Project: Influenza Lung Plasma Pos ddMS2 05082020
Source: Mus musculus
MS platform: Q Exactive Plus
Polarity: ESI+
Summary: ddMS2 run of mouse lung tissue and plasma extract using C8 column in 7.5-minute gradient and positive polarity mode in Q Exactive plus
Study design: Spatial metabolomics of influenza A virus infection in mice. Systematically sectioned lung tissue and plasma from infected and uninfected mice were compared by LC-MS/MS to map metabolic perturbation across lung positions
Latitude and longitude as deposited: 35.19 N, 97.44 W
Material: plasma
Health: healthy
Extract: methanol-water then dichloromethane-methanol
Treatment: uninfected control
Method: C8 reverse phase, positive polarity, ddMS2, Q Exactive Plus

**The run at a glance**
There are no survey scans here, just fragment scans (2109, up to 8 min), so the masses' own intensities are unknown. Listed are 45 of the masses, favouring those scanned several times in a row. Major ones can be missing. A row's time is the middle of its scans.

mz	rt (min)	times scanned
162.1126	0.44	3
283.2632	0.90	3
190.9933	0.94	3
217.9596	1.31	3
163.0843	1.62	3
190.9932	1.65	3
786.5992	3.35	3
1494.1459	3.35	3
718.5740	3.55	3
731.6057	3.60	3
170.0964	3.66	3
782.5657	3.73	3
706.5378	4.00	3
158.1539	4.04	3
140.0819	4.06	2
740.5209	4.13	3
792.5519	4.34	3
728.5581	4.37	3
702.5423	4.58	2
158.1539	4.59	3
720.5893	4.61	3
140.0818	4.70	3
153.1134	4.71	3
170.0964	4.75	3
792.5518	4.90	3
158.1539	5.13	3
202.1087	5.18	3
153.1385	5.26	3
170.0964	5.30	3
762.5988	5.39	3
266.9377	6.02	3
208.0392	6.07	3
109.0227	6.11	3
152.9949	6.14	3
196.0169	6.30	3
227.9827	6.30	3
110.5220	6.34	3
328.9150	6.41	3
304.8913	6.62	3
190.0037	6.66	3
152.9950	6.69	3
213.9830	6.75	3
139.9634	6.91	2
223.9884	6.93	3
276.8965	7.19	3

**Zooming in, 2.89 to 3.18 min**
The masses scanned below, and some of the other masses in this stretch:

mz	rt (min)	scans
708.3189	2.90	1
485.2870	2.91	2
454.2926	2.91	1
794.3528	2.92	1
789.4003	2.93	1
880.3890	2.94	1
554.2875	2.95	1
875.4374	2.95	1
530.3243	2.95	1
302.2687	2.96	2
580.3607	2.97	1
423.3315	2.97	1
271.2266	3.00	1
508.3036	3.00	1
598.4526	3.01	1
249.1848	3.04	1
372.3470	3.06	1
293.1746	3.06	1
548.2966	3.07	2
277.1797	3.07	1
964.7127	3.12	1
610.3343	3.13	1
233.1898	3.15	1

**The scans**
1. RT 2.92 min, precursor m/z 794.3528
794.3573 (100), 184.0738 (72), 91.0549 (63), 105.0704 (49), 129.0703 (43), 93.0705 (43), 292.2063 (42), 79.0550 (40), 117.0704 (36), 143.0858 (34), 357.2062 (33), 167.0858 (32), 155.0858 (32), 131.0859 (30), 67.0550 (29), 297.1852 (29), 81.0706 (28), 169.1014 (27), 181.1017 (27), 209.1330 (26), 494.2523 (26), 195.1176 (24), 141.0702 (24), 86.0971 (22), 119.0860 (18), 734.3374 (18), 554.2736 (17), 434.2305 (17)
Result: Mass differences fit C2H4O2 to 734.3374. By mass alone: 155.0858 C12H11+, 143.0858 C11H11+, 141.0702 C11H9+, 131.0859 C10H11+, 129.0703 C10H9+, 119.0860 C9H11+, 117.0704 C9H9+, 105.0704 C8H9+, 93.0705 C7H9+, 91.0549 C7H7+, 86.0971 C5H12N+, 81.0706 C6H9+, 79.0550 C6H7+, 67.0550 C5H7+. Commonly read as 91.0549 (benzyl or tropylium), though other structures fit.

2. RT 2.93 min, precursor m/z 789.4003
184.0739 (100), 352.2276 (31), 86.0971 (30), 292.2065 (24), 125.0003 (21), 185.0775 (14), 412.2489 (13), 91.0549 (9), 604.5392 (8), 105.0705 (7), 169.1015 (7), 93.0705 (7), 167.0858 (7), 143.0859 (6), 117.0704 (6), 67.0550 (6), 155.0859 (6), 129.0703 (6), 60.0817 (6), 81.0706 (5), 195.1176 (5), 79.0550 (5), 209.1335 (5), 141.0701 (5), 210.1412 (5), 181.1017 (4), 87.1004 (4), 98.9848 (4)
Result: By mass alone: 169.1015 C13H13+, 155.0859 C12H11+, 143.0859 C11H11+, 129.0703 C10H9+, 117.0704 C9H9+, 105.0705 C8H9+, 93.0705 C7H9+, 91.0549 C7H7+, 86.0971 C5H12N+, 81.0706 C6H9+, 79.0550 C6H7+, 67.0550 C5H7+, 60.0817 C3H10N+.

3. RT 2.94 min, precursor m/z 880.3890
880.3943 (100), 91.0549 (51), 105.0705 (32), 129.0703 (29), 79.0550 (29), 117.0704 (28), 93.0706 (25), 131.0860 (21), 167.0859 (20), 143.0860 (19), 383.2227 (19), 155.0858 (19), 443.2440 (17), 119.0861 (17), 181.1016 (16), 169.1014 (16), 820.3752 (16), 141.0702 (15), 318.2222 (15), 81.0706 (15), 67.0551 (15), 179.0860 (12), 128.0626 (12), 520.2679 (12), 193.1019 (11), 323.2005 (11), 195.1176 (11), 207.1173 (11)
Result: Mass differences fit C2H4O2 to 820.3752. By mass alone: 155.0858 C12H11+, 143.0860 C11H11+, 141.0702 C11H9+, 131.0860 C10H11+, 129.0703 C10H9+, 119.0861 C9H11+, 117.0704 C9H9+, 105.0705 C8H9+, 93.0706 C7H9+, 91.0549 C7H7+, 81.0706 C6H9+, 79.0550 C6H7+, 67.0551 C5H7+. Commonly read as 91.0549 (benzyl or tropylium), though other structures fit.

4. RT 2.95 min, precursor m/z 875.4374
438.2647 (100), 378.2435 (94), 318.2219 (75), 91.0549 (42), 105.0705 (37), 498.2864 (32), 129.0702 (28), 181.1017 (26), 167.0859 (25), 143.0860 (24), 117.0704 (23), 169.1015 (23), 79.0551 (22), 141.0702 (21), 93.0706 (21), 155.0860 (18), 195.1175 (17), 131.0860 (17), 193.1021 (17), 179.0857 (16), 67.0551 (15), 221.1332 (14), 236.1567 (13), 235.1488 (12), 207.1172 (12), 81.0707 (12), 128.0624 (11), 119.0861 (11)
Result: By mass alone: 155.0860 C12H11+, 143.0860 C11H11+, 141.0702 C11H9+, 131.0860 C10H11+, 129.0702 C10H9+, 119.0861 C9H11+, 117.0704 C9H9+, 105.0705 C8H9+, 93.0706 C7H9+, 91.0549 C7H7+, 81.0707 C6H9+, 79.0551 C6H7+, 67.0551 C5H7+. Commonly read as 91.0549 (benzyl or tropylium), though other structures fit.

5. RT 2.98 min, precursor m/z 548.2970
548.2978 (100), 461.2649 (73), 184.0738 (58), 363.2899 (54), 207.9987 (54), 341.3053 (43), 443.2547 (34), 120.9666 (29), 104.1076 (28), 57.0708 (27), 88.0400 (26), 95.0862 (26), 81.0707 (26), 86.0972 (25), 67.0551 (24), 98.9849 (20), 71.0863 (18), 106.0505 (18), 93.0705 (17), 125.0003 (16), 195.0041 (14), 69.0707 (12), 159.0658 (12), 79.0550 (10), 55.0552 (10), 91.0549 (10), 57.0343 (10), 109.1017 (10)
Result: The ion is C24H48NNaO9P+. This scan alone may not settle the call.
Peaks: 55.0552 C4H7+; 57.0343 C3H5O+; 57.0708 C4H9+; 67.0551 C5H7+; 69.0707 C5H9+; 71.0863 C5H11+; 79.0550 C6H7+; 81.0707 C6H9+; 86.0972 C5H12N+; 88.0400 C3H6NO2+; 91.0549 C7H7+; 93.0705 C7H9+; 95.0862 C7H11+; 104.1076 C5H14NO+; 106.0505 C3H8NO3+; 109.1017 C8H13+; 159.0658 C7H11O4+; 195.0041 C3H9NaO6P+; 207.9987 C3H8NNaO6P+; 363.2899 C21H40NaO3+; 443.2547 C21H41NaO6P+; 548.2978 C24H48NNaO9P+ precursor

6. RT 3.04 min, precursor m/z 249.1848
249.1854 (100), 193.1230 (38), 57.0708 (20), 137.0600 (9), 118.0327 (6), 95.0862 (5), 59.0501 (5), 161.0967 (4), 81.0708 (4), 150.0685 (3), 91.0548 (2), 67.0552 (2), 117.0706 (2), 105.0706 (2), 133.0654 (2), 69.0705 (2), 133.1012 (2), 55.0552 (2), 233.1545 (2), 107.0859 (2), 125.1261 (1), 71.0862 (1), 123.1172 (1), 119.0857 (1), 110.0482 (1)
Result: [M+H]+ of C16H24O2, probably 3',5'-Bis(tert-butyl)-4'-hydroxyacetophenone, CC(=O)c1cc(C(C)(C)C)c(O)c(C(C)(C)C)c1.
Peaks: 55.0552 C4H7+; 57.0708 C4H9+ (*C(C)(C)C); 59.0501 C3H7O+; 67.0552 C5H7+; 69.0705 C5H9+; 81.0708 C6H9+; 91.0548 C7H7+; 95.0862 C7H11+; 105.0706 C8H9+; 107.0859 C8H11+; 117.0706 C9H9+; 133.0654 C9H9O+; 133.1012 C10H13+; 137.0600 C8H9O2+; 161.0967 C11H13O+ (loss of C5H12O); 193.1230 C12H17O2+ (*c1cc(C(C)=O)cc(C(C)(C)C)c1O); 233.1545 C15H21O2+ (loss of CH4); 249.1854 C16H25O2+ precursor
Structure candidates for C16H24O2 [M+H]+, most likely first: 3',5'-Bis(tert-butyl)-4'-hydroxyacetophenone, CC(=O)c1cc(C(C)(C)C)c(O)c(C(C)(C)C)c1, p=0.71; 1-(3,5-ditert-butyl-2-hydroxyphenyl)ethanone, CC(=O)c1cc(C(C)(C)C)cc(C(C)(C)C)c1O, p=0.03; 7-tert-butyl-2,2,8-trimethyl-3,4-dihydrochromen-6-ol, Cc1c2c(cc(O)c1C(C)(C)C)CCC(C)(C)O2, p=0.03; other, p=0.23

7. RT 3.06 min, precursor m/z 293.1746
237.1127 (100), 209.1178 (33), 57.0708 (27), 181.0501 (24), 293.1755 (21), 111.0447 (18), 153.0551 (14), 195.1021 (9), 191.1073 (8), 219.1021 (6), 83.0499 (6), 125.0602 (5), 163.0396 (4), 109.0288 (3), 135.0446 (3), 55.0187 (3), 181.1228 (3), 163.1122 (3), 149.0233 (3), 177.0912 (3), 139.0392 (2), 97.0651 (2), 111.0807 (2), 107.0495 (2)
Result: C17H25O4+; most likely C17H24O4 as [M+H]+. No structure assigned.
Peaks: 57.0708 C4H9+; 83.0499 C5H7O+; 111.0447 C6H7O2+; 125.0602 C7H9O2+; 153.0551 C8H9O3+; 163.0396 C9H7O3+; 181.0501 C9H9O4+; 191.1073 C12H15O2+; 195.1021 C11H15O3+ (loss of C6H10O); 209.1178 C12H17O3+ (loss of C5H8O); 219.1021 C13H15O3+ (loss of C4H10O); 237.1127 C13H17O4+ (loss of C4H8); 293.1755 C17H25O4+ precursor

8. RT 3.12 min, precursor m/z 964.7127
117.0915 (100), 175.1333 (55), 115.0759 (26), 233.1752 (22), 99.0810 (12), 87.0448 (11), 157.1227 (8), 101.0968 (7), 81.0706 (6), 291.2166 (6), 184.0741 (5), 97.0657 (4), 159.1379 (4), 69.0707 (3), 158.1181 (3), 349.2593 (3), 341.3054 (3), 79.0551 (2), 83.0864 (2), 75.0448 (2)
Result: [M+NH4]+ of C48H98O17, probably CC(O)COC(C)COC(C)COC(C)COC(C)COC(C)COC(C)COC(C)COC(C)COC(C)COC(C)COC(C)COC(C)COC(C)COC(C)COC(C)CO. Class: Organooxygen compounds.
Peaks: 81.0706 C6H9+; 87.0448 C4H7O2+; 97.0657 C6H9O+; 99.0810 C6H11O+; 101.0968 C6H13O+; 115.0759 C6H11O2+; 117.0915 C6H13O2+; 157.1227 C9H17O2+; 175.1333 C9H19O3+; 233.1752 C12H25O4+
Structure candidates for C48H98O17 [M+NH4]+, most likely first: CC(O)COC(C)COC(C)COC(C)COC(C)COC(C)COC(C)COC(C)COC(C)COC(C)COC(C)COC(C)COC(C)COC(C)COC(C)COC(C)CO, p=0.74; other, p=0.26

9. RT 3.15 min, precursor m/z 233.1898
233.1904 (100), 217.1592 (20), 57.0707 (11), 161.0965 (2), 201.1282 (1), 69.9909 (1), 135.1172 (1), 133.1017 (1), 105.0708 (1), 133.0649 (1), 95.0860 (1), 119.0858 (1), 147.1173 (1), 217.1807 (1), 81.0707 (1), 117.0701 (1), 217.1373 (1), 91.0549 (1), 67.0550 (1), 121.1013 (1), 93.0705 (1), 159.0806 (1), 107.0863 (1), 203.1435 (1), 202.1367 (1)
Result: C16H25O+; most likely C16H24O as [M+H]+. No structure assigned.
Peaks: 57.0707 C4H9+; 105.0708 C8H9+; 133.1017 C10H13+; 135.1172 C10H15+ (loss of C6H10O); 161.0965 C11H13O+ (loss of C5H12); 217.1592 C15H21O+ (loss of CH4); 233.1904 C16H25O+ precursor
Structure candidates for C16H24O [M+H]+, most likely first: 1-(3,5-ditert-butylphenyl)ethanone, CC(=O)c1cc(C(C)(C)C)cc(C(C)(C)C)c1, p=0.16; 2,6-ditert-butyl-4-ethenylphenol, C=Cc1cc(C(C)(C)C)c(O)c(C(C)(C)C)c1, p=0.12; other, p=0.72

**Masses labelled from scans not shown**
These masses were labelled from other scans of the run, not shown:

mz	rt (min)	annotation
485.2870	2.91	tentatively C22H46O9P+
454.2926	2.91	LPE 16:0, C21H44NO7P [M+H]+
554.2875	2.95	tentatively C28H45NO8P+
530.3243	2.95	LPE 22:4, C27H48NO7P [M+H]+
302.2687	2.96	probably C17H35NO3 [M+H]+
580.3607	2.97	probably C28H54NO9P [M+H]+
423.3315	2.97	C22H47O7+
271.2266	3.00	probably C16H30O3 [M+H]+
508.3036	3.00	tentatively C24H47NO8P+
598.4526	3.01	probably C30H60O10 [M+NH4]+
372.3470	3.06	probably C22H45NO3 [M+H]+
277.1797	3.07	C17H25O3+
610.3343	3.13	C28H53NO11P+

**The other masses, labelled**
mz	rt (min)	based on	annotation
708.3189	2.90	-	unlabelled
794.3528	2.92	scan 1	unlabelled
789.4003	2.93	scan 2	unlabelled
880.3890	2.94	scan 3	unlabelled
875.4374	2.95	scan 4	unlabelled
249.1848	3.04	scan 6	likely 3',5'-Bis(tert-butyl)-4'-hydroxyacetophenone, C16H24O2 [M+H]+, usually a lab contaminant
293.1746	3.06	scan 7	probably C17H24O4 [M+H]+
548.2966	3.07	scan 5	probably C24H48NNaO9P+
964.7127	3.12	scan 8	likely CC(O)COC(C)COC(C)COC(C)COC(C)COC(C)COC(C)COC(C)COC(C)COC(C)COC(C)COC(C)COC(C)COC(C)COC(C)COC(C)CO, C48H98O17 [M+NH4]+, usually a lab contaminant
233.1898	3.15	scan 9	probably C16H24O [M+H]+